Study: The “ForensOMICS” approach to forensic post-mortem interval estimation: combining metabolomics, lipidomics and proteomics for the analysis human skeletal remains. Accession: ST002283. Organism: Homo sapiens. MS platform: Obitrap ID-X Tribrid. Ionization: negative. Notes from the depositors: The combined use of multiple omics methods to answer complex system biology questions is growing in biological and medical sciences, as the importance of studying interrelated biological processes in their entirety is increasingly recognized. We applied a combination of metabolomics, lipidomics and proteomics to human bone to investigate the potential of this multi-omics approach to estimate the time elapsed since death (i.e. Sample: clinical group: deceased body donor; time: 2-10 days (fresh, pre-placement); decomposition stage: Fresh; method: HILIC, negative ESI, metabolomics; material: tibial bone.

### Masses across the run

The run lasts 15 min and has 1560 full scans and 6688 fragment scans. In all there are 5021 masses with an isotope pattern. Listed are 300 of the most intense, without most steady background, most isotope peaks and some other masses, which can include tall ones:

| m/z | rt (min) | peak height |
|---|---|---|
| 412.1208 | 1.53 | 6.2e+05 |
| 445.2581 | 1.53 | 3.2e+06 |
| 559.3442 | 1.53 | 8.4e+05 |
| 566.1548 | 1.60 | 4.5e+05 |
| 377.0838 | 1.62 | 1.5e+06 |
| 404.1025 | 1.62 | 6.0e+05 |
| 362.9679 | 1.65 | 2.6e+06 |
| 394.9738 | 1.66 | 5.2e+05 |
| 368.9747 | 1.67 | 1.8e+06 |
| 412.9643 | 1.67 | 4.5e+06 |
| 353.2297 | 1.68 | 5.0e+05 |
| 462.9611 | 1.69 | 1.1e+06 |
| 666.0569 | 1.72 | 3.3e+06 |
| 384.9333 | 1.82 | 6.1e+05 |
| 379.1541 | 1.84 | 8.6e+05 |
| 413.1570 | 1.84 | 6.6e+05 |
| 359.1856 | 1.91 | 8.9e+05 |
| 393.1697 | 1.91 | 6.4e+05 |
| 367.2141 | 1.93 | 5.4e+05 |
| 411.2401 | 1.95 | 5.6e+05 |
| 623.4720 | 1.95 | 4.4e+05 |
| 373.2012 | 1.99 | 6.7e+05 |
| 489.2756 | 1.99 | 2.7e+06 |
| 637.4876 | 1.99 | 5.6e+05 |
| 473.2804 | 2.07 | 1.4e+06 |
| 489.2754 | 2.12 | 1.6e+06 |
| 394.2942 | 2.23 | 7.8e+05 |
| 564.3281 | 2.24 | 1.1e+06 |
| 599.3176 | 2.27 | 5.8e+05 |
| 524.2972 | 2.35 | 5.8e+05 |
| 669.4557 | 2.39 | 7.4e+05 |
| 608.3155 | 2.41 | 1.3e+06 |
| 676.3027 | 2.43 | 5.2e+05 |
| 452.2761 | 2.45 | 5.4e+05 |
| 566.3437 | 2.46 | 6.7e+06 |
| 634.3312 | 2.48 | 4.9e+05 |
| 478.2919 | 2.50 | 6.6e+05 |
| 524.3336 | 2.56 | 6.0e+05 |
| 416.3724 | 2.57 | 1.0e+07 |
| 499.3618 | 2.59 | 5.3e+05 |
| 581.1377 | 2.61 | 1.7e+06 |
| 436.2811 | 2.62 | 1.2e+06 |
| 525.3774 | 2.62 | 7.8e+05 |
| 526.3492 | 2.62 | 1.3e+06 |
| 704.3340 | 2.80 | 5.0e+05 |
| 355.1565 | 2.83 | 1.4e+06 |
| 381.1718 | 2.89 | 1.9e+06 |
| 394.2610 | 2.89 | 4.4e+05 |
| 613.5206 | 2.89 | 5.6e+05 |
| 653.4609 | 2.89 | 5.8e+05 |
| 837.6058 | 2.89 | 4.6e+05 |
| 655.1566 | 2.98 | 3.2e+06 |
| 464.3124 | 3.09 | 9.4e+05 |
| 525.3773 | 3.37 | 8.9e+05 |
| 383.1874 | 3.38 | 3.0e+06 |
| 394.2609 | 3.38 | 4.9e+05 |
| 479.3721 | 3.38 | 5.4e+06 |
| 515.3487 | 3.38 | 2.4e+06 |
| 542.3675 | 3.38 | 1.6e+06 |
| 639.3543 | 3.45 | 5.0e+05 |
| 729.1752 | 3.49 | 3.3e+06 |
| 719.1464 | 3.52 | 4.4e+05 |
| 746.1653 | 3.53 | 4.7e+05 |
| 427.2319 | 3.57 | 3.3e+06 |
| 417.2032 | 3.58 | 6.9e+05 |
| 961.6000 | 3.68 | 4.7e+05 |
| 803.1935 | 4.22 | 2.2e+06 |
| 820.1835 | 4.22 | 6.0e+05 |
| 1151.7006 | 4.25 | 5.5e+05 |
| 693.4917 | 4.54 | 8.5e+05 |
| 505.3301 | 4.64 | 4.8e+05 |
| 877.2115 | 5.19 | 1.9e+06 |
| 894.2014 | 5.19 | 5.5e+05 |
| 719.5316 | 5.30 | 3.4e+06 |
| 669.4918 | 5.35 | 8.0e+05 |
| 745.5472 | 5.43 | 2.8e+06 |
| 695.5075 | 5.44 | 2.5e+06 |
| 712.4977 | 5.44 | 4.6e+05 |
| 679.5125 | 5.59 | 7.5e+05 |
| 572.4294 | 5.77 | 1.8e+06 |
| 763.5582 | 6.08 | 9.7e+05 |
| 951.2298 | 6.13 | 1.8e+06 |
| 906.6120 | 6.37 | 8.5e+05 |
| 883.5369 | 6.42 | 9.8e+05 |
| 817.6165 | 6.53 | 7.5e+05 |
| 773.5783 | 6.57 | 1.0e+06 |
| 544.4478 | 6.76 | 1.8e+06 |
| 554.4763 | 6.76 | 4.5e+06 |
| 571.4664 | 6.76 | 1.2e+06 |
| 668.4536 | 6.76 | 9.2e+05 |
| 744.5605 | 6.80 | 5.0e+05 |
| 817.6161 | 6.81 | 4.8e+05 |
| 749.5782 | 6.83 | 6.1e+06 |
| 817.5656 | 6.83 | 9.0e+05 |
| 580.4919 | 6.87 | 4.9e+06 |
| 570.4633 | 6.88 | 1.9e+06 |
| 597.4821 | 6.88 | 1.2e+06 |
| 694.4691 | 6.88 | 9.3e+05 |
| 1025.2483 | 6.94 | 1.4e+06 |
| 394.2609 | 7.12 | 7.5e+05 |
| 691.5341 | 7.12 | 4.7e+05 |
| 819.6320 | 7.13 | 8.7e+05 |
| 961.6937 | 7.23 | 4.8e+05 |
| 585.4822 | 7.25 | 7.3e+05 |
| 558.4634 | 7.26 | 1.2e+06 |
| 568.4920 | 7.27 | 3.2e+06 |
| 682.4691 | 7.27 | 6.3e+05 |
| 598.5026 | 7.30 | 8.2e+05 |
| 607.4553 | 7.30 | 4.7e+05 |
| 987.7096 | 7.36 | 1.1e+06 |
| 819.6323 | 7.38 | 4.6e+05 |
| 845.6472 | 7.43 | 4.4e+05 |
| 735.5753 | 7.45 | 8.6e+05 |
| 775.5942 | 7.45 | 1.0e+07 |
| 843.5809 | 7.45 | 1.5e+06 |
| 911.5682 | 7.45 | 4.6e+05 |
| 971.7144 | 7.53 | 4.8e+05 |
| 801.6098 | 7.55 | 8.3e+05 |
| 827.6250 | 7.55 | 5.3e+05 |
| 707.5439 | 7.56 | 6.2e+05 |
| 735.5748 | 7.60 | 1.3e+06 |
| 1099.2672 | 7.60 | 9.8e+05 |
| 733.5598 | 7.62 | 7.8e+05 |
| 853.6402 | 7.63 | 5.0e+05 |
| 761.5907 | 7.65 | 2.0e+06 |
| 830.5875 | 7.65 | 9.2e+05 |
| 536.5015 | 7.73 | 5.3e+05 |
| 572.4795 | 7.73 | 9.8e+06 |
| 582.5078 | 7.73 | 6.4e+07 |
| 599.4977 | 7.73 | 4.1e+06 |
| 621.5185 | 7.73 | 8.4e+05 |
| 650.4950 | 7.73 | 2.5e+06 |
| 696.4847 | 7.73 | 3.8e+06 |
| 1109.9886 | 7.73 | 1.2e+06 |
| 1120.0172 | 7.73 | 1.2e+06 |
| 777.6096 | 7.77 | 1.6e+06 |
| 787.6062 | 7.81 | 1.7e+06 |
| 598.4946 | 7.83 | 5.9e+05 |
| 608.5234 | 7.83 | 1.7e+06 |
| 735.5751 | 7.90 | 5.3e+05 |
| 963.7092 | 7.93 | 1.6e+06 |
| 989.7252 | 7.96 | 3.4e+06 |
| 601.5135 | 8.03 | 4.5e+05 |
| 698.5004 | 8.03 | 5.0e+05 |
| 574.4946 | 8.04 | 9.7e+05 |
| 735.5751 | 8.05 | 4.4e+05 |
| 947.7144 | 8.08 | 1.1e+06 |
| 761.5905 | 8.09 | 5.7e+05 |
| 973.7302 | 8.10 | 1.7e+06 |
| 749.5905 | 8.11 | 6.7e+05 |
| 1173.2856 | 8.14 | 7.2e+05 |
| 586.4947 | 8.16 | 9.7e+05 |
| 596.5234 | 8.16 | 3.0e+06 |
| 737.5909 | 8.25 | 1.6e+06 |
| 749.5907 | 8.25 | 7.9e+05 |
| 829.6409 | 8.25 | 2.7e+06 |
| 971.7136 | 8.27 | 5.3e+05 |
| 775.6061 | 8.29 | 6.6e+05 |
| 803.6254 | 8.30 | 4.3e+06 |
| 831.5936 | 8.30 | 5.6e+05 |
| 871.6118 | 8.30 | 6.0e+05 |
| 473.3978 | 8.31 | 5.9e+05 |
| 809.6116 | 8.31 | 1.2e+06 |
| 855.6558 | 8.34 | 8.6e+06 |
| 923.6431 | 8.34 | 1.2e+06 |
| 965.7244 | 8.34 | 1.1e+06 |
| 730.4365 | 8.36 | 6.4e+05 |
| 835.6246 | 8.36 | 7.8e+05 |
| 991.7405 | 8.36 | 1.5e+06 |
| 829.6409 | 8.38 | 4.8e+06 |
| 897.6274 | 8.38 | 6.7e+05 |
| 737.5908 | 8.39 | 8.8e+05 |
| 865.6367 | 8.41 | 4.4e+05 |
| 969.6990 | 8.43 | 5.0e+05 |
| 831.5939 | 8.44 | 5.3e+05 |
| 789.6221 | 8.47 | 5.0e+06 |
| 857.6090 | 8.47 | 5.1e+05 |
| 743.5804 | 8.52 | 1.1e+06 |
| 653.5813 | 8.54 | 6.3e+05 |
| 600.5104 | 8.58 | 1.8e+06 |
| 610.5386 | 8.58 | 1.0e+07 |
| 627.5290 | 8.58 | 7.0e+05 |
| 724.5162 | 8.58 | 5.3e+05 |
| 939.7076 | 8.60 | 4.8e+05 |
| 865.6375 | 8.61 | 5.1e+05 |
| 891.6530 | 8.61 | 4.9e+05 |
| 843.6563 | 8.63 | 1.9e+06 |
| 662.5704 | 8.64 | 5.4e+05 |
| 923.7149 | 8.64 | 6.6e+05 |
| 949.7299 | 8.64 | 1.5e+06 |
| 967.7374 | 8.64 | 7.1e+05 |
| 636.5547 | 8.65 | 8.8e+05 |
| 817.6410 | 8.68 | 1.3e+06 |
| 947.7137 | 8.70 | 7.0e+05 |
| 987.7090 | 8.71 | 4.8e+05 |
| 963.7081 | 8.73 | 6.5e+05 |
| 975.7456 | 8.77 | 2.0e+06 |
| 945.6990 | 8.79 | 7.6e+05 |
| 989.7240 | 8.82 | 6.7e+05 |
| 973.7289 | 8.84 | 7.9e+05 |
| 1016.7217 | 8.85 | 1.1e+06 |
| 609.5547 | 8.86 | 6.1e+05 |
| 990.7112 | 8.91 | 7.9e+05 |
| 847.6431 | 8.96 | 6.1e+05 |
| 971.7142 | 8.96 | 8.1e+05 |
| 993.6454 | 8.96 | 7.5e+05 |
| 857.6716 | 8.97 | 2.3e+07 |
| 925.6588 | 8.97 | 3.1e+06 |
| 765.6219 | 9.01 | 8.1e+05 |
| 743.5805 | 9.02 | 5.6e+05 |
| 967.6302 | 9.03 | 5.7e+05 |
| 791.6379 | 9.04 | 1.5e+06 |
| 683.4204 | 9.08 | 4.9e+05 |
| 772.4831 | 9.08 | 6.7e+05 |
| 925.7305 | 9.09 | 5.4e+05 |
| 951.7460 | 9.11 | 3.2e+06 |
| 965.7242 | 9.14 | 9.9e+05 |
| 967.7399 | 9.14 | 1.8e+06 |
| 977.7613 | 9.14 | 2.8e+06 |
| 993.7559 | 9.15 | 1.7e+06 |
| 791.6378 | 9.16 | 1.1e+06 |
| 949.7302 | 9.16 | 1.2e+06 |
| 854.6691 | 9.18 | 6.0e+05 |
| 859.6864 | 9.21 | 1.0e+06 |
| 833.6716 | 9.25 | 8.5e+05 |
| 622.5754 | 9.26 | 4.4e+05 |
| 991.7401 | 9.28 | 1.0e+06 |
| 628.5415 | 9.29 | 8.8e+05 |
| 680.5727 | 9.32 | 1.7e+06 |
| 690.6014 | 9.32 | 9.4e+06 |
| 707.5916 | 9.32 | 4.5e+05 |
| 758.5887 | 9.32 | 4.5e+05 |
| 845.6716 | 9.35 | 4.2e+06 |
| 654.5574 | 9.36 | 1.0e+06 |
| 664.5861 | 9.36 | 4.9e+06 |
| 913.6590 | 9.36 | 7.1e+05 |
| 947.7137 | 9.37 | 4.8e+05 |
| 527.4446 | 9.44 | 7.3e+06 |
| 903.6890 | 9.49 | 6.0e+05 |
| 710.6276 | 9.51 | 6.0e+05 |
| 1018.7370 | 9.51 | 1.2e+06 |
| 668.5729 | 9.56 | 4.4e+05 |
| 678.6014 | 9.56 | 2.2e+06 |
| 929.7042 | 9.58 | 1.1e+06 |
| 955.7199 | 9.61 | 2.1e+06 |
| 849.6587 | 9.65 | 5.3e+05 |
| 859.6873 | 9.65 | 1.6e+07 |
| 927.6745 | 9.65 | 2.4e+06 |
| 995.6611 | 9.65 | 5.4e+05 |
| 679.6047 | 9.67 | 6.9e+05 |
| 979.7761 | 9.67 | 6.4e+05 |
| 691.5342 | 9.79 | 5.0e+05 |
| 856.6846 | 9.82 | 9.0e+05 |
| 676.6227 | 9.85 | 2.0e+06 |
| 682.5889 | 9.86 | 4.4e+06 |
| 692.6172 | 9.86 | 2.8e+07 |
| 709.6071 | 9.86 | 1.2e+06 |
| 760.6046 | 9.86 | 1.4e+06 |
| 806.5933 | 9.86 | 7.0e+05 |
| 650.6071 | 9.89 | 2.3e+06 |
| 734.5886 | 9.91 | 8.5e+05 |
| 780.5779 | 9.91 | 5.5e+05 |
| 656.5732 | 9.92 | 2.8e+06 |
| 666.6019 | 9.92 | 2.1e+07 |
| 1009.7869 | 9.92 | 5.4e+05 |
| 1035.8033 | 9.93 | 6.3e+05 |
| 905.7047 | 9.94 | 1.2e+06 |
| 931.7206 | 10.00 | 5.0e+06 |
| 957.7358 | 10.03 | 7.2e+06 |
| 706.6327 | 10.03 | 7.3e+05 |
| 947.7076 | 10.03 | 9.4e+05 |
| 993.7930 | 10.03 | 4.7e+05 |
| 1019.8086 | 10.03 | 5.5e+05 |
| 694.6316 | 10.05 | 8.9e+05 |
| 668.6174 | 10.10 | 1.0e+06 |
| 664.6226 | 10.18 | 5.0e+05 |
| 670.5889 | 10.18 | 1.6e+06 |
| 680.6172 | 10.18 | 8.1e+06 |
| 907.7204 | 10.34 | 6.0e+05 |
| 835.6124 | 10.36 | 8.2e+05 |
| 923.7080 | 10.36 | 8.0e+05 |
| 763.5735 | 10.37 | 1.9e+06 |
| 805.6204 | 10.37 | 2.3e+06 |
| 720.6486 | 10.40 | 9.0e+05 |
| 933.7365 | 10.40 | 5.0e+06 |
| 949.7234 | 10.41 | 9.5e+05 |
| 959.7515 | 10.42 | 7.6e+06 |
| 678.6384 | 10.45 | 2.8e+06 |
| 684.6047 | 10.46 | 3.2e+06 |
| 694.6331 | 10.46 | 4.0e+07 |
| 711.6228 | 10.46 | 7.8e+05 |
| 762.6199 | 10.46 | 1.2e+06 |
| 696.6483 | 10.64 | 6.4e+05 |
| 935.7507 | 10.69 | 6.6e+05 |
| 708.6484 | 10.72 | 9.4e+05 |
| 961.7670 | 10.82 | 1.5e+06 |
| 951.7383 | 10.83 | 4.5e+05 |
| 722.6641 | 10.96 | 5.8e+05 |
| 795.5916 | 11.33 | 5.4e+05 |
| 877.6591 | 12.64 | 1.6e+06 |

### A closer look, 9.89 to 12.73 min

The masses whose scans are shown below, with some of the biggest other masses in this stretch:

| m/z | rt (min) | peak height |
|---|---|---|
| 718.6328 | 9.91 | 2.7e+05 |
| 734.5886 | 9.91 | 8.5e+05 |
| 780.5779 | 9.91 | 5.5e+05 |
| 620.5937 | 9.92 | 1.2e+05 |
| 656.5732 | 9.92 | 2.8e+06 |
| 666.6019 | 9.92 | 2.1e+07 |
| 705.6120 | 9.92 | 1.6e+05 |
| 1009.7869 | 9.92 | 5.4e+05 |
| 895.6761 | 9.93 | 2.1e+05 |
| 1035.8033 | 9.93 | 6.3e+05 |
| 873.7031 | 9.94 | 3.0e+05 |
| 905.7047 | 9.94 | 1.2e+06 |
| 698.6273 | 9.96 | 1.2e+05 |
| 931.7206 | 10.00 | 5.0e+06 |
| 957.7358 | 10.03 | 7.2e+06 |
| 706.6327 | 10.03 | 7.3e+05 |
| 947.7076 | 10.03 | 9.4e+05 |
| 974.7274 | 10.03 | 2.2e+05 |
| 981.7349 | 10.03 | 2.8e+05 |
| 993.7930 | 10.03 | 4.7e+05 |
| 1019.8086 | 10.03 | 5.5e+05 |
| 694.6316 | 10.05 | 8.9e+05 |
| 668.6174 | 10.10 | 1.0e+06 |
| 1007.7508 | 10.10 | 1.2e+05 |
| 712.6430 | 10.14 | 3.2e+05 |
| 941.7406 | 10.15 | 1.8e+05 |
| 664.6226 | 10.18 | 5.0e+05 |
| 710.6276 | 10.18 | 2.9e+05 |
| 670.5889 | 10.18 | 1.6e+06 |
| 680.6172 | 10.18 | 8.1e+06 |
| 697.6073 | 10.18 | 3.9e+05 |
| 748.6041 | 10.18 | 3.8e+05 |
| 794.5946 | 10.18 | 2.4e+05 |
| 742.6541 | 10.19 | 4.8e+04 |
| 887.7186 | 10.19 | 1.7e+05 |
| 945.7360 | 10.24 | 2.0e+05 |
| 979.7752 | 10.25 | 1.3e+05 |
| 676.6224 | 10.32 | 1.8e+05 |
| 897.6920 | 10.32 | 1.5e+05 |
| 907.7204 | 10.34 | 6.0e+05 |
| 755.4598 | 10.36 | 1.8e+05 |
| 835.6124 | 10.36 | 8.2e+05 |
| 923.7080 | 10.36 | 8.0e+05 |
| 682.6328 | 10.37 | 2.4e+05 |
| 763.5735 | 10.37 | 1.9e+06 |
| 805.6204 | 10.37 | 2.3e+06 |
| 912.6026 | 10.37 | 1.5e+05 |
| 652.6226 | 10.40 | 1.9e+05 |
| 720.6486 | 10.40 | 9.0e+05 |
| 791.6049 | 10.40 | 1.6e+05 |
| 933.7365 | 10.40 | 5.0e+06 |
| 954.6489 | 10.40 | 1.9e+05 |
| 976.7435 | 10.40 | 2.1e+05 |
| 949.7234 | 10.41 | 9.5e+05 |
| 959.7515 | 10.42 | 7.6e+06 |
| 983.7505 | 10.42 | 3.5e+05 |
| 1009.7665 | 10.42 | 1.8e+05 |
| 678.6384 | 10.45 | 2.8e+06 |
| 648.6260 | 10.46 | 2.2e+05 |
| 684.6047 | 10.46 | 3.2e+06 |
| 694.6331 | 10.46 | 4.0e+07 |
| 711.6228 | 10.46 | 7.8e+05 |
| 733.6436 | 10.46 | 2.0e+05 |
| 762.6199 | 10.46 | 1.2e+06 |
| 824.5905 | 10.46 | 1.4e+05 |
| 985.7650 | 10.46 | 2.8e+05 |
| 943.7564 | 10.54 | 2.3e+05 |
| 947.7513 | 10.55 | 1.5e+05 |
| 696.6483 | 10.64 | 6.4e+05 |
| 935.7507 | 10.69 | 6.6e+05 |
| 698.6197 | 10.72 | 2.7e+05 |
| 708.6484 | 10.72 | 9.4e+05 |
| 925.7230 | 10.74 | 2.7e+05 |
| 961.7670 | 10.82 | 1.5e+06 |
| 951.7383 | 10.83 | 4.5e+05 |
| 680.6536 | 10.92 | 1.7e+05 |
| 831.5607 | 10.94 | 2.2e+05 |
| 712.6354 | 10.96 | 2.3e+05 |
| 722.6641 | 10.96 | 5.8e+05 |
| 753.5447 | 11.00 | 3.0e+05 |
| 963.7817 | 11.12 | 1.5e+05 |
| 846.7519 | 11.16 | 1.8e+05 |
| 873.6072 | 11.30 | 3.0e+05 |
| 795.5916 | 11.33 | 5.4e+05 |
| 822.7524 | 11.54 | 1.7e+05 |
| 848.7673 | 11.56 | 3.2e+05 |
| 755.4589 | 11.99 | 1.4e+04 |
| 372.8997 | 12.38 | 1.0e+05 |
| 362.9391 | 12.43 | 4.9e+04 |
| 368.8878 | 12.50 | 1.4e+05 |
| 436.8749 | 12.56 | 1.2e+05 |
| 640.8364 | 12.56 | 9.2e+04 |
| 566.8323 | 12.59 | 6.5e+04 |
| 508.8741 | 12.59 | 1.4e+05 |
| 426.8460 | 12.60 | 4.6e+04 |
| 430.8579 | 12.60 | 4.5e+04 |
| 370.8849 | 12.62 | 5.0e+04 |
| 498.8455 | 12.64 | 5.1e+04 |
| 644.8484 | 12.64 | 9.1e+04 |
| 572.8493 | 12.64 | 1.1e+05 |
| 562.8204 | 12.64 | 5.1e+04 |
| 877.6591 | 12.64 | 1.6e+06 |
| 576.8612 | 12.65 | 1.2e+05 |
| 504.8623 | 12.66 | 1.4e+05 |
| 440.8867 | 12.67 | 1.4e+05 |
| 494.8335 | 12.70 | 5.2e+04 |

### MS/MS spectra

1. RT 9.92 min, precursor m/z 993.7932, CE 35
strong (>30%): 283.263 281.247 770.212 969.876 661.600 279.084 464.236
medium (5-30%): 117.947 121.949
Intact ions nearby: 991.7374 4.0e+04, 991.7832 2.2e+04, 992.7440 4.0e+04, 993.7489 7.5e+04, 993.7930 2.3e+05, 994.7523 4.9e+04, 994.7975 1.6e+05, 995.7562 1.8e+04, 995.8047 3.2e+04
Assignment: Best ion formula, uncertain: C66H105O6-.
Annotated peaks: 279.084: C14H15O6-; 281.247: C18H33O2-; 283.263: C18H35O2-

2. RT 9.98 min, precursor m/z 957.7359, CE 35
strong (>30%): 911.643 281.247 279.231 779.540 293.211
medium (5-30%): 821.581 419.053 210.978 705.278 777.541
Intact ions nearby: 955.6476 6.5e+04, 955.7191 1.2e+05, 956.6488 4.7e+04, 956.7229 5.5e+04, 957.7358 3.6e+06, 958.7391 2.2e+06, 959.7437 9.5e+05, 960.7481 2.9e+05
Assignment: Best ion formula, uncertain: C58H101O10-. Some main peaks are unassigned, so the spectrum may be mixed.

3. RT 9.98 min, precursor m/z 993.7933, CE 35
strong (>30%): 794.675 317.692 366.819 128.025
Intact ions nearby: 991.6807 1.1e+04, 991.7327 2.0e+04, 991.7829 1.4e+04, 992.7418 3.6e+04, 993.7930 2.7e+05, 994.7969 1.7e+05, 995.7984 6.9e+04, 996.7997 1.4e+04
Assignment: Best ion formula, uncertain: C66H105O6-. A better scan would help confirm this. Some main peaks are unassigned, so the spectrum may be mixed.

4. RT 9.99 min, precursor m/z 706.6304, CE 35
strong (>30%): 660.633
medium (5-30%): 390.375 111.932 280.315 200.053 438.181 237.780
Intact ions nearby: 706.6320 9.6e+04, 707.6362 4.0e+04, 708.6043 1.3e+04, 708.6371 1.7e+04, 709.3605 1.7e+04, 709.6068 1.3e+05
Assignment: Best ion formula, uncertain: C44H84NO5-.
Annotated peaks: 390.375: C26H48NO-; 660.633: C43H82NO3- (CH2O2 lost)

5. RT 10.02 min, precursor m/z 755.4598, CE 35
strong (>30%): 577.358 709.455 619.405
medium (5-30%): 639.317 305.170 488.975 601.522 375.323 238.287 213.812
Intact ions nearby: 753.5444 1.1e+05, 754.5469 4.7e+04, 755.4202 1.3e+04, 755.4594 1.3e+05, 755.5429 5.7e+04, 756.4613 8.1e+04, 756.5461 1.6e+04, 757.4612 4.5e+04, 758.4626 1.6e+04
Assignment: Precursor loses CH2O2 to 709.455. Candidate ion formulas, none certain: C46H63N2O7- 0.13. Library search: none.

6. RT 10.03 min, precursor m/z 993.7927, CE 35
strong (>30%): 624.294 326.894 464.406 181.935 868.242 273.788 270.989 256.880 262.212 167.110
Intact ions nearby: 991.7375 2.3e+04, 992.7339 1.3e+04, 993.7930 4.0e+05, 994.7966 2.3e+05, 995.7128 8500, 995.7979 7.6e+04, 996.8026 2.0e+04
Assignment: Best ion formula, uncertain: C66H105O6-. A better scan would help confirm this. Some main peaks are unassigned, so the spectrum may be mixed.

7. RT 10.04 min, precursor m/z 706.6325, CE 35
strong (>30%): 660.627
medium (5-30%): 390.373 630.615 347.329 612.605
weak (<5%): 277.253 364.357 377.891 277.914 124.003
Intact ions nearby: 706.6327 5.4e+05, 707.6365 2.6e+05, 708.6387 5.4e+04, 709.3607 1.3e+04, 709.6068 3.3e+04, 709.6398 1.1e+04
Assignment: Composition C44H84NO5-; not identified further. Class: Sphingolipids.
Annotated peaks: 347.329: C24H43O-; 390.373: C26H48NO-; 612.605: C42H78NO- (C2H6O4 lost); 630.615: C42H80NO2- (C2H4O3 lost); 660.627: C43H82NO3- (CH2O2 lost)

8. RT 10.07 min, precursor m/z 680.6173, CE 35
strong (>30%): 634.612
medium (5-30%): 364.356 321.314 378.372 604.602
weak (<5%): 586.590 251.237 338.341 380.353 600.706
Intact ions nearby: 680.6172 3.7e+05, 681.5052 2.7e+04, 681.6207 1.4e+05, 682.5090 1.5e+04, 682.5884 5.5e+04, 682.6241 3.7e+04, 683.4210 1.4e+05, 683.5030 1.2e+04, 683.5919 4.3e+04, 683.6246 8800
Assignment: Composition C42H82NO5-; not identified further.
Annotated peaks: 251.237: C17H31O-; 321.314: C22H41O-; 364.356: C24H46NO-; 378.372: C25H48NO-; 586.590: C40H76NO- (C2H6O4 lost); 604.602: C40H78NO2- (C2H4O3 lost); 634.612: C41H80NO3- (CH2O2 lost)

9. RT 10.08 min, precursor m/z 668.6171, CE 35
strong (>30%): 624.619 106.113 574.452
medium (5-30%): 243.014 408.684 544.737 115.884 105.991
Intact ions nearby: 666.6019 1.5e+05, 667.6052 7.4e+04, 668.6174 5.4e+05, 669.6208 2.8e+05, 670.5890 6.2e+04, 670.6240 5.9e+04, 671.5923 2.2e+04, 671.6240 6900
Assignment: Best ion formula, uncertain: C41H82NO5-. A better scan would help confirm this. Some main peaks are unassigned, so the spectrum may be mixed.

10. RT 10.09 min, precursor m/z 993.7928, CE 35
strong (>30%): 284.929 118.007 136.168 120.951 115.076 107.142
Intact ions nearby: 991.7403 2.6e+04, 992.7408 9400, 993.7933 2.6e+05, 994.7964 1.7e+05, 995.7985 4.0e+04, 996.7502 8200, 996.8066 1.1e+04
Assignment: Best ion formula, uncertain: C66H105O6-. A better scan would help confirm this. Some main peaks are unassigned, so the spectrum may be mixed.

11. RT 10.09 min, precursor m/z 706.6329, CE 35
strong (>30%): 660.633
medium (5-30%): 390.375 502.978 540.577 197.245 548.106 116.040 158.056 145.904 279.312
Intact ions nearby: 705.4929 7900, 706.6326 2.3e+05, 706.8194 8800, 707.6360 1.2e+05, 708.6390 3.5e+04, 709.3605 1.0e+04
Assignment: Best ion formula, uncertain: C44H84NO5-.
Annotated peaks: 390.375: C26H48NO-; 660.633: C43H82NO3- (CH2O2 lost)

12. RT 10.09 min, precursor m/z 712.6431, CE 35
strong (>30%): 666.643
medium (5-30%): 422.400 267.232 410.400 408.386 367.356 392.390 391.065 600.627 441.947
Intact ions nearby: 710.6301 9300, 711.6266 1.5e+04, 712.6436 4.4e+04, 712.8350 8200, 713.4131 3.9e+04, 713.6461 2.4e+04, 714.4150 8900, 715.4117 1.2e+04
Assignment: Ion C43H86NO6-, likely [M+HCOO]- of C42H85NO4; structure open. Class: Sphingolipids.
Annotated peaks: 267.232: C17H31O2-; 367.356: C24H47O2-; 392.390: C26H50NO-; 408.386: C26H50NO2-; 410.400: C26H52NO2-; 422.400: C27H52NO2-; 666.643: C42H84NO4- (CH2O2 lost)

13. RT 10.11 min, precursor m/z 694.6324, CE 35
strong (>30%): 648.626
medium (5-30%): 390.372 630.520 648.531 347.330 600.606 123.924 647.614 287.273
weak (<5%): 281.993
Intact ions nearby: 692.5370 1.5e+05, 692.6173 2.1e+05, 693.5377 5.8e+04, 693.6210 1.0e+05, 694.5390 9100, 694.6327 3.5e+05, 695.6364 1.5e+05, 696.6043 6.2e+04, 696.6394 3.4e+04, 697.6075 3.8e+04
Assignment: Composition C43H84NO5-; not identified further. Class: Sphingolipids.
Annotated peaks: 287.273: C21H35-; 347.330: C24H43O-; 390.372: C26H48NO-; 600.606: C41H78NO- (C2H6O4 lost); 648.626: C42H82NO3- (CH2O2 lost)

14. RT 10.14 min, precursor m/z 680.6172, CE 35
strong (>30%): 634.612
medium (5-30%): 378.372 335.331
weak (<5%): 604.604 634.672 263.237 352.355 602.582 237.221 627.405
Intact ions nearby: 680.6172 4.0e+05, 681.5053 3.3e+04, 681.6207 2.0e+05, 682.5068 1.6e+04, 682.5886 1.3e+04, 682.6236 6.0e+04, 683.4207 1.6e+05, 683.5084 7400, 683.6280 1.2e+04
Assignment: Composition C42H82NO5-; not identified further. Class: Sphingolipids.
Annotated peaks: 335.331: C23H43O-; 378.372: C25H48NO-; 604.604: C40H78NO2- (C2H4O3 lost); 634.612: C41H80NO3- (CH2O2 lost)

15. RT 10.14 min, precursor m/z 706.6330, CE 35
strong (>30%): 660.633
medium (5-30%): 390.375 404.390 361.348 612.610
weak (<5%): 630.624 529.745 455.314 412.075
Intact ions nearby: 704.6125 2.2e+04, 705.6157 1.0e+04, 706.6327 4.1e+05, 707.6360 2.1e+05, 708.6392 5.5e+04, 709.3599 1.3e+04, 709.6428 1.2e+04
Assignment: Composition C44H84NO5-; not identified further.
Annotated peaks: 361.348: C25H45O-; 390.375: C26H48NO-; 404.390: C27H50NO-; 612.610: C42H78NO- (C2H6O4 lost); 660.633: C43H82NO3- (CH2O2 lost)

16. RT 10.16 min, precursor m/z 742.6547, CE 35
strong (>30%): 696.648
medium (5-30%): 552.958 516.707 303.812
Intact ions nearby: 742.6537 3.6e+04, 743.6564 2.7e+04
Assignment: Composition C44H88NO7-; not identified further. Class: Sphingolipids.
Annotated peaks: 696.648: C43H86NO5- (CH2O2 lost)

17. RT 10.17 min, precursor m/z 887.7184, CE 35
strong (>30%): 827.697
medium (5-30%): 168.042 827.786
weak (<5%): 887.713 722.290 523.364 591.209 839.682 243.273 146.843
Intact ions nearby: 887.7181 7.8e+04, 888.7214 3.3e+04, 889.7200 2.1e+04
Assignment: SM 44:1;O2, C49H99N2O6P, [M+HCOO]-; sphingomyelin by its class-specific fragments. Only the total of carbons and double bonds is known.
Annotated peaks: 168.042: C4H11NO4P-; 827.697: C48H96N2O6P- (C2H4O2 lost); 887.713: C50H100N2O8P- (precursor)

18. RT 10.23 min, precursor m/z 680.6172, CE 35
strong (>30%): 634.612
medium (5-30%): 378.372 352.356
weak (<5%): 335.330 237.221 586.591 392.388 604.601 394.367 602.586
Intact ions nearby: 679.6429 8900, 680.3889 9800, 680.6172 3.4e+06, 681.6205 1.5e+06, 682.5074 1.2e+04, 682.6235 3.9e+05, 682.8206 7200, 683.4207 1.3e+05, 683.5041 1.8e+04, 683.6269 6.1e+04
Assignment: Composition C42H82NO5-; not identified further. Class: Sphingolipids.
Annotated peaks: 237.221: C16H29O-; 335.330: C23H43O-; 352.356: C23H46NO-; 378.372: C25H48NO-; 634.612: C41H80NO3- (CH2O2 lost)

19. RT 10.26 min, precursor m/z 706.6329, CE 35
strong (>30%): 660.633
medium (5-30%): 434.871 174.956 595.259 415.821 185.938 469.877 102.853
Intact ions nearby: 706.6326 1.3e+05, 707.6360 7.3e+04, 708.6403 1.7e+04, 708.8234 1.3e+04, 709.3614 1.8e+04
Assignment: Composition C44H84NO5-; not identified further.
Annotated peaks: 660.633: C43H82NO3- (CH2O2 lost)

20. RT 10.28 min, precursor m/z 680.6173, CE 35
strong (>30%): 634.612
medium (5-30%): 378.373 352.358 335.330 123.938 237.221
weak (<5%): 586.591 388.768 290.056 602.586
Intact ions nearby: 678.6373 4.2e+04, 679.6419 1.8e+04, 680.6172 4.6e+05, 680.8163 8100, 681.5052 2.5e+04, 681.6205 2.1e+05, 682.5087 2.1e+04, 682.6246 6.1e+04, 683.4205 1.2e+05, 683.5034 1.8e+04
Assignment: Composition C42H82NO5-; not identified further.
Annotated peaks: 237.221: C16H29O-; 335.330: C23H43O-; 352.358: C23H46NO-; 378.373: C25H48NO-; 586.591: C40H76NO- (C2H6O4 lost); 602.586: C40H76NO2- (C2H6O3 lost); 634.612: C41H80NO3- (CH2O2 lost)

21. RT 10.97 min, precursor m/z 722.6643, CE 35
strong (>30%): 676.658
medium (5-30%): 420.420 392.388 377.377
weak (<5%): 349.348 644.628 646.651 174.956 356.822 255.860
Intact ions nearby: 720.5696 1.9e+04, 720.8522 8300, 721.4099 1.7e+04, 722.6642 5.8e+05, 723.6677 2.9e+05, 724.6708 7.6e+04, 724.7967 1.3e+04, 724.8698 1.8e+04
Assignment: Composition C45H88NO5-; not identified further.
Annotated peaks: 349.348: C24H45O-; 377.377: C26H49O-; 392.388: C26H50NO-; 420.420: C28H54NO-; 644.628: C43H82NO2- (C2H6O3 lost); 676.658: C44H86NO3- (CH2O2 lost)

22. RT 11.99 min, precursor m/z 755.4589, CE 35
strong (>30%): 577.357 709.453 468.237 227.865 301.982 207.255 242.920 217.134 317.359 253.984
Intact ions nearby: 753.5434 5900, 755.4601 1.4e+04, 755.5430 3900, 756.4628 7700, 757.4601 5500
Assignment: Precursor loses CH2O2 to 709.453. Candidate ion formulas, none certain: C38H73ClO10P- 0.08. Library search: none.

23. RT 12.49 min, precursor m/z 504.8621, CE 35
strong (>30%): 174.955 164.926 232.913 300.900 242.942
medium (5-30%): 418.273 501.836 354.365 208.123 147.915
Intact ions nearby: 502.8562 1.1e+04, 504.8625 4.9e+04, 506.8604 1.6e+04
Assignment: Reads as inorganic or metal-containing ion.

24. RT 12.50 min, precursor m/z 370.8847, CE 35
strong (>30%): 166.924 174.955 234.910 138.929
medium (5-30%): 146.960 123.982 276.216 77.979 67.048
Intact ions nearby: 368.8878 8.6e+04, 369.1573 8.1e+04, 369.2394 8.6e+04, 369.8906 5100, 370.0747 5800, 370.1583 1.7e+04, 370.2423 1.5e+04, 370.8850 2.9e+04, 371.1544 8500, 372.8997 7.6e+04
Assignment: Reads as inorganic or metal-containing ion. A better scan would help confirm this.

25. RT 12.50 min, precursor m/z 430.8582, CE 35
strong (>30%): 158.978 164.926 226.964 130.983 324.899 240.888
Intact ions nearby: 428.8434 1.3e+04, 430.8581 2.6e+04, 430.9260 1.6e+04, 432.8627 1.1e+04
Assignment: Reads as inorganic or metal-containing ion.

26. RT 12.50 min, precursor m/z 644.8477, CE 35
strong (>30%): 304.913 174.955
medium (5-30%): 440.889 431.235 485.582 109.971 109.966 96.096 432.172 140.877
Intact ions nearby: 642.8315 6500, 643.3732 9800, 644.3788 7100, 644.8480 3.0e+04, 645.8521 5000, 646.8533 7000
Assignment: Reads as inorganic or metal-containing ion.

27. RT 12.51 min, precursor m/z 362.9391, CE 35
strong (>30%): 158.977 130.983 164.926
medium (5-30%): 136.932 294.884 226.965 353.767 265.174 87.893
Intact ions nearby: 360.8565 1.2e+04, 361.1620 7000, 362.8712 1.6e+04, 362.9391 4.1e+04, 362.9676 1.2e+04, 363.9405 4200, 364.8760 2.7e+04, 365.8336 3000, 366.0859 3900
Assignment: Reads as inorganic or metal-containing ion.

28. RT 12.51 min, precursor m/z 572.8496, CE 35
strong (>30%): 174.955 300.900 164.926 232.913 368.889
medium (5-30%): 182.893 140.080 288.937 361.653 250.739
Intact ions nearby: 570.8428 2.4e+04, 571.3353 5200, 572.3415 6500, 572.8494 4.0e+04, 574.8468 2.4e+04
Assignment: Reads as inorganic or metal-containing ion.

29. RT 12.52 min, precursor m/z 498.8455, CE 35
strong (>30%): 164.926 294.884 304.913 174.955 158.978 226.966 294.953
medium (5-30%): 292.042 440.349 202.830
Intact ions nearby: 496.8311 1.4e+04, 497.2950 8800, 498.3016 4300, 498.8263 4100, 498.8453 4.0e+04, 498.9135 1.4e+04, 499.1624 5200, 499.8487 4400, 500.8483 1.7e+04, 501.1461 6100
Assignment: Reads as inorganic or metal-containing ion.

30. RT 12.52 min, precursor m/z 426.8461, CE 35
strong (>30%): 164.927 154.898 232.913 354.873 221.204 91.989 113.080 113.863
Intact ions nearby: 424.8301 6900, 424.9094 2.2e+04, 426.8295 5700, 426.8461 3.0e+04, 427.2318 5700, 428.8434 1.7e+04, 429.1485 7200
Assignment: Reads as inorganic or metal-containing ion.

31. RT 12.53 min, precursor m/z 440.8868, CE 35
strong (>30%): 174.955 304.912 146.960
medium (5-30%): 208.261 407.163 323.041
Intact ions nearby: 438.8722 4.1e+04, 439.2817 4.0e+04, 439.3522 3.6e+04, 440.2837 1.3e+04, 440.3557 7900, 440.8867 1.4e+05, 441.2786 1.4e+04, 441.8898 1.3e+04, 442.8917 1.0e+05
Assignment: Reads as inorganic or metal-containing ion. A better scan would help confirm this.

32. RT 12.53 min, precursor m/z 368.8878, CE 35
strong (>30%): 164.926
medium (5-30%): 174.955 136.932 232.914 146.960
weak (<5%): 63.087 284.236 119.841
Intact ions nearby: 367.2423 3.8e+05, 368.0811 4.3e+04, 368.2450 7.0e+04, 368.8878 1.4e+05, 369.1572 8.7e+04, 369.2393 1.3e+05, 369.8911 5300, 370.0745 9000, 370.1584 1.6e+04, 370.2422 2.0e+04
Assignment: Reads as inorganic or metal-containing ion. The spectrum may be mixed.

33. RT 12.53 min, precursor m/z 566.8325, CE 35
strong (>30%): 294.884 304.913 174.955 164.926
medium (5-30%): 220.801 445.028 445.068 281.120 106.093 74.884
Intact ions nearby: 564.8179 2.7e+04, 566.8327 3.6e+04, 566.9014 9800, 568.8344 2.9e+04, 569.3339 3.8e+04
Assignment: Reads as inorganic or metal-containing ion.

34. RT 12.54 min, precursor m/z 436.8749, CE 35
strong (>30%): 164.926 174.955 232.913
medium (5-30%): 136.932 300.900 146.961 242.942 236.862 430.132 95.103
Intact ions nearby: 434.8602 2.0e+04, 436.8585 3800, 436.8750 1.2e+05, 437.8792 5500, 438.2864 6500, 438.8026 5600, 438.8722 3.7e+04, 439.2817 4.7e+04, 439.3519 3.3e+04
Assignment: Reads as inorganic or metal-containing ion.

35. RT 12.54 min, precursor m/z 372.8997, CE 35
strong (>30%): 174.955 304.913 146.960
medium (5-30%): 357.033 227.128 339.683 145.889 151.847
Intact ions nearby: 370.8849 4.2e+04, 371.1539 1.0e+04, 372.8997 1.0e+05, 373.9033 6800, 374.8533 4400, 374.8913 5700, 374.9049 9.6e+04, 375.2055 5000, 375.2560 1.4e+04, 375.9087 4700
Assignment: Reads as inorganic or metal-containing ion.

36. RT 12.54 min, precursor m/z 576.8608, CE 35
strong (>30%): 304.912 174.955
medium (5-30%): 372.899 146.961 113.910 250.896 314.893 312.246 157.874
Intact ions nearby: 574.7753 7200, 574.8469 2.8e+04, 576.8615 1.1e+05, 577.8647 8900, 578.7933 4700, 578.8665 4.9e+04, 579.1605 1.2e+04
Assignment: Reads as inorganic or metal-containing ion.

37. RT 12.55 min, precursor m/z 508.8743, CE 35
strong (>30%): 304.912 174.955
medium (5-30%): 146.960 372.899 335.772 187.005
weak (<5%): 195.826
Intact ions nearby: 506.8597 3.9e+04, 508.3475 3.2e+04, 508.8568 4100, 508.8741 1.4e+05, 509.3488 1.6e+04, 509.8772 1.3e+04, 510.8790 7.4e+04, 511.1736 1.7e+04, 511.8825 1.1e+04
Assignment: Reads as inorganic or metal-containing ion.

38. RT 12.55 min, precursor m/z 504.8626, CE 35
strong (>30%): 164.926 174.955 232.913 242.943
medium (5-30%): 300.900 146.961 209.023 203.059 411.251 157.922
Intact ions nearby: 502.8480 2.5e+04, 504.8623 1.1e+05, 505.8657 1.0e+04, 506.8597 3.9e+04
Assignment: Reads as inorganic or metal-containing ion.

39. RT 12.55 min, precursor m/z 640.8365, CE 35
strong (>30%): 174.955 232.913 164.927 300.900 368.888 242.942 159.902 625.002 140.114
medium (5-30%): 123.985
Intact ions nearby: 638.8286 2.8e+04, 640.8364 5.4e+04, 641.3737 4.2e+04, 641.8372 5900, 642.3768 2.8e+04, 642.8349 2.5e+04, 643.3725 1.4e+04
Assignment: Reads as inorganic or metal-containing ion.

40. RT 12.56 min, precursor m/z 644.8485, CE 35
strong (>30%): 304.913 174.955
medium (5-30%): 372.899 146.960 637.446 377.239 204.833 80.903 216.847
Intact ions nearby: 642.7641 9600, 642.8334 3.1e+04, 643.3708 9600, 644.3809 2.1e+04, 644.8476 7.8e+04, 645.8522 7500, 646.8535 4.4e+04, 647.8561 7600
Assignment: Reads as inorganic or metal-containing ion.

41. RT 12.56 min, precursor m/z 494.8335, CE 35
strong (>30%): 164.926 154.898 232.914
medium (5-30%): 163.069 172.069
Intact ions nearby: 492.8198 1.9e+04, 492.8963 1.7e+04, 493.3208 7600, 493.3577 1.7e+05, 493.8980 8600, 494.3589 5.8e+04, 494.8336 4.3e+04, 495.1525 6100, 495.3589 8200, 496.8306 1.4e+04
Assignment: Reads as inorganic or metal-containing ion. The spectrum may be mixed.

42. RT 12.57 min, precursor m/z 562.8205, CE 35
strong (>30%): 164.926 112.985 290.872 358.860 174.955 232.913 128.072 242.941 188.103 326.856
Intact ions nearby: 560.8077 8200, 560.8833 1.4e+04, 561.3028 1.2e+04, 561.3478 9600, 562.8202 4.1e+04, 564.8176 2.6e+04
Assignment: Reads as inorganic or metal-containing ion.

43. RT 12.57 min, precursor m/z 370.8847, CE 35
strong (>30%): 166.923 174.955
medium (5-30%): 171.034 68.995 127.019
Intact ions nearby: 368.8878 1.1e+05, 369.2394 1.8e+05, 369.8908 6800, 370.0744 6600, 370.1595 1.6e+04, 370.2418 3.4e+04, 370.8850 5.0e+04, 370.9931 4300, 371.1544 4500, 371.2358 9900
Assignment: Reads as inorganic or metal-containing ion. A better scan would help confirm this. The spectrum may be mixed.

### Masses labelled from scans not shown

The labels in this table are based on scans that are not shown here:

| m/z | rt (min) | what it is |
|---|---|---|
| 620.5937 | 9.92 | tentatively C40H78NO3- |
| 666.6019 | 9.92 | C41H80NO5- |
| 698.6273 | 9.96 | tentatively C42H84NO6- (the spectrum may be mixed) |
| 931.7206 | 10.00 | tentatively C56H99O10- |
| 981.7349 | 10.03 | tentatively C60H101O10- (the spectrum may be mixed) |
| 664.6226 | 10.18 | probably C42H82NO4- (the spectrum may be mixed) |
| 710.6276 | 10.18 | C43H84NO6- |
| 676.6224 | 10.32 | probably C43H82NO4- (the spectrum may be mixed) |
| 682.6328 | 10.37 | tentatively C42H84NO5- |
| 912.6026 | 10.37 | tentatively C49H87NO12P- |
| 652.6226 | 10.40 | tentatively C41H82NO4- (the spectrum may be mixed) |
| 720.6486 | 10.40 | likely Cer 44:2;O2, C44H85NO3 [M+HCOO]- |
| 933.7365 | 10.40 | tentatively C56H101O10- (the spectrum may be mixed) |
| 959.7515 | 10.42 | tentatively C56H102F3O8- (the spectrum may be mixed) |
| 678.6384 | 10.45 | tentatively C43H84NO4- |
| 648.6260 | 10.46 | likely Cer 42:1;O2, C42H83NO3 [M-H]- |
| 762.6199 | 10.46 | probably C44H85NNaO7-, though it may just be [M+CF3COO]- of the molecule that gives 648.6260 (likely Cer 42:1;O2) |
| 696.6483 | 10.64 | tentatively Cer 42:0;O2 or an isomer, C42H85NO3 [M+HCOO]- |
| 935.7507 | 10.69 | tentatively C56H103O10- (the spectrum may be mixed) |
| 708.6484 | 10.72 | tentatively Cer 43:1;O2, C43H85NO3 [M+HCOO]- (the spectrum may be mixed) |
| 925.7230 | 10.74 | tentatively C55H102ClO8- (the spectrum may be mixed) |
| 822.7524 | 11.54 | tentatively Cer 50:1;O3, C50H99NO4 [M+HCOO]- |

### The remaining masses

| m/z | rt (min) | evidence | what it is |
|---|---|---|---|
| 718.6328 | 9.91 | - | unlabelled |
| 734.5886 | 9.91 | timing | probably [M+HCOO+HCOONa]- of the molecule that gives 666.6019 (C40H79NO3) |
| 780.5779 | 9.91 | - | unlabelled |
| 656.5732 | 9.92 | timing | probably [M+Cl]- of the molecule that gives 666.6019 (C40H79NO3) |
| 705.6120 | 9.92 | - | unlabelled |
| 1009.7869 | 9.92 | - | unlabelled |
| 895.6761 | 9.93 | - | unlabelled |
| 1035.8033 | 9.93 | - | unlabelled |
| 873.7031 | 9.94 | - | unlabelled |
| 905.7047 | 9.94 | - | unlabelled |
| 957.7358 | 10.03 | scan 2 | tentatively C58H101O10- (the spectrum may be mixed), which with 947.7076 and 974.7274 fits [M+HCOO]- of C57H100O8 |
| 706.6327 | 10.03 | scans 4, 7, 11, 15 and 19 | tentatively C44H84NO5- |
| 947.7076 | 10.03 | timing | probably [M+Cl]- of the molecule that gives 957.7358 (tentatively C57H100O8) |
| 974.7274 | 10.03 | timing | probably [M+NO3]- of the molecule that gives 957.7358 (tentatively C57H100O8) |
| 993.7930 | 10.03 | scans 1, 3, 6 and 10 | tentatively C66H105O6- |
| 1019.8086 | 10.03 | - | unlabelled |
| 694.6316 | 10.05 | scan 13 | C43H84NO5- |
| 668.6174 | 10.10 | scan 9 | tentatively C41H82NO5- (the spectrum may be mixed) |
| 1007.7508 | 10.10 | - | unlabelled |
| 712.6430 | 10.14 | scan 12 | probably C42H85NO4 [M+HCOO]- |
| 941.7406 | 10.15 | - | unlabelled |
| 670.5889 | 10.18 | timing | probably [M+Cl]- of the molecule that gives 680.6172 (C41H81NO3) |
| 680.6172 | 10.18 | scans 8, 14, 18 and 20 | C42H82NO5-, which with 670.5889, 697.6073 and 748.6041 fits [M+HCOO]- of C41H81NO3 |
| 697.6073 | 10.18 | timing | probably [M+NO3]- of the molecule that gives 680.6172 (C41H81NO3) |
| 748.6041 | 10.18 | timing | probably [M+HCOO+HCOONa]- of the molecule that gives 680.6172 (C41H81NO3) |
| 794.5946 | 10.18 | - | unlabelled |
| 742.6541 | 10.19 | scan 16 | C44H88NO7- |
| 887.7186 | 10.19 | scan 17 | SM 44:1;O2, C49H99N2O6P [M+HCOO]- |
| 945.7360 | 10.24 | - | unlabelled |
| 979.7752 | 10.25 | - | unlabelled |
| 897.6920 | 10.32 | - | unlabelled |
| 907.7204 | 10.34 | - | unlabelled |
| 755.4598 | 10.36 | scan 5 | unlabelled |
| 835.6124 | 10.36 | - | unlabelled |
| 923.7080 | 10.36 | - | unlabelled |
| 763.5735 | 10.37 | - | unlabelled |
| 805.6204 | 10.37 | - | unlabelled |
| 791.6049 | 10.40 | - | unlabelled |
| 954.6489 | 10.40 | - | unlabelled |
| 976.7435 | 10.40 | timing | probably [M+NO3]- of the molecule that gives 959.7515 (tentatively C55H101F3O6) |
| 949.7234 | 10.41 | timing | probably [M+Cl]- of the molecule that gives 959.7515 (tentatively C55H101F3O6) |
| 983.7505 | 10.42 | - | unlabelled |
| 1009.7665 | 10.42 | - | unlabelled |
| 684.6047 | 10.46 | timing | probably [M+Cl]- of the molecule that gives 648.6260 (likely Cer 42:1;O2) |
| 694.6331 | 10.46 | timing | probably [M+HCOO]- of the molecule that gives 648.6260 (likely Cer 42:1;O2) |
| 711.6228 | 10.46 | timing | probably [M+NO3]- of the molecule that gives 648.6260 (likely Cer 42:1;O2) |
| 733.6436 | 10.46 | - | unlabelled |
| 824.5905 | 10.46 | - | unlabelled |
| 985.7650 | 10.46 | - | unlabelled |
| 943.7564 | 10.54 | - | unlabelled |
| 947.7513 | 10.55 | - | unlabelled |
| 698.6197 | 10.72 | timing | probably [M+Cl]- of the molecule that gives 708.6484 (tentatively Cer 43:1;O2) |
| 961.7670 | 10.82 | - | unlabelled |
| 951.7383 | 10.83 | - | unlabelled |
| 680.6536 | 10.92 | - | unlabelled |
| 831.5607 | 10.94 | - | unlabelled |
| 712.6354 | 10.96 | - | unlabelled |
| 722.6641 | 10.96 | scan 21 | C45H88NO5- |
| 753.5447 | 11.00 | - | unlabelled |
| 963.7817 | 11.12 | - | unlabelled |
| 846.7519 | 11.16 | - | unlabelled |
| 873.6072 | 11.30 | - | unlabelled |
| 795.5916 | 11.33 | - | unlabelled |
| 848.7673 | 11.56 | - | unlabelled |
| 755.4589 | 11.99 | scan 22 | unlabelled |
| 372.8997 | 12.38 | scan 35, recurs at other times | probably an inorganic or metal-containing ion (perhaps background, or a peak's tail) |
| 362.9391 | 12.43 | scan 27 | probably an inorganic or metal-containing ion |
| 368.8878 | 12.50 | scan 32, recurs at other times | probably an inorganic or metal-containing ion (perhaps background, or a peak's tail) |
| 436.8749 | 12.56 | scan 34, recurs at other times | probably an inorganic or metal-containing ion (perhaps background, or a peak's tail) |
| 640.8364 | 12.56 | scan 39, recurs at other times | probably an inorganic or metal-containing ion (perhaps background, or a peak's tail) |
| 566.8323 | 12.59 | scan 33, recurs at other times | probably an inorganic or metal-containing ion (perhaps background, or a peak's tail) |
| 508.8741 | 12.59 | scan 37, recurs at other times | probably an inorganic or metal-containing ion (perhaps background, or a peak's tail) |
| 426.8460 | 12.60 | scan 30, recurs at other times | probably an inorganic or metal-containing ion (perhaps background, or a peak's tail) |
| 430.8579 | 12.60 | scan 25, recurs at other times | probably an inorganic or metal-containing ion (perhaps background, or a peak's tail) |
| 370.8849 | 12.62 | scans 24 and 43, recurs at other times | probably an inorganic or metal-containing ion (perhaps background, or a peak's tail) |
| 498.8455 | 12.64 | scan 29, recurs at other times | probably an inorganic or metal-containing ion (perhaps background, or a peak's tail) |
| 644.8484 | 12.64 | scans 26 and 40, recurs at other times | probably an inorganic or metal-containing ion (perhaps background, or a peak's tail) |
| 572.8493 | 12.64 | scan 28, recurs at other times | probably an inorganic or metal-containing ion (perhaps background, or a peak's tail) |
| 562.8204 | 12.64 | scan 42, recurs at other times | probably an inorganic or metal-containing ion (perhaps background, or a peak's tail) |
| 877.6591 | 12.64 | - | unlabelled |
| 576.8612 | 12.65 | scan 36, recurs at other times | probably an inorganic or metal-containing ion (perhaps background, or a peak's tail) |
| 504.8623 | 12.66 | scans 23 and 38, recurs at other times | probably an inorganic or metal-containing ion (perhaps background, or a peak's tail) |
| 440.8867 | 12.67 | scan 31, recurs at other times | probably an inorganic or metal-containing ion (perhaps background, or a peak's tail) |
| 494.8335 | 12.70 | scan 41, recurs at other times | probably an inorganic or metal-containing ion (perhaps background, or a peak's tail) |

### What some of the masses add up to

- At 9.92 min, 3 masses probably come from one molecule, C40H79NO3: 666.6019 [M+HCOO]-, 656.5732 [M+Cl]- and 734.5886 [M+HCOO+HCOONa]-.
- At 10.03 min, 3 masses probably come from one molecule, C57H100O8: 957.7358 [M+HCOO]-, 947.7076 [M+Cl]- and 974.7274 [M+NO3]-.
- At 10.18 min, 4 masses probably come from one molecule, C41H81NO3: 680.6172 [M+HCOO]-, 670.5889 [M+Cl]-, 697.6073 [M+NO3]- and 748.6041 [M+HCOO+HCOONa]-.
- At 10.42 min, 3 masses probably come from one molecule, C55H101F3O6: 959.7515 [M+HCOO]-, 949.7234 [M+Cl]- and 976.7435 [M+NO3]-.
- At 10.46 min, 4 masses probably come from one molecule, likely Cer 42:1;O2 (C42H83NO3): 648.6260 [M-H]-, 694.6331 [M+HCOO]-, 684.6047 [M+Cl]- and 711.6228 [M+NO3]-.
- At 10.72 min, 2 masses probably come from one molecule, tentatively Cer 43:1;O2 (C43H85NO3): 708.6484 [M+HCOO]- and 698.6197 [M+Cl]-.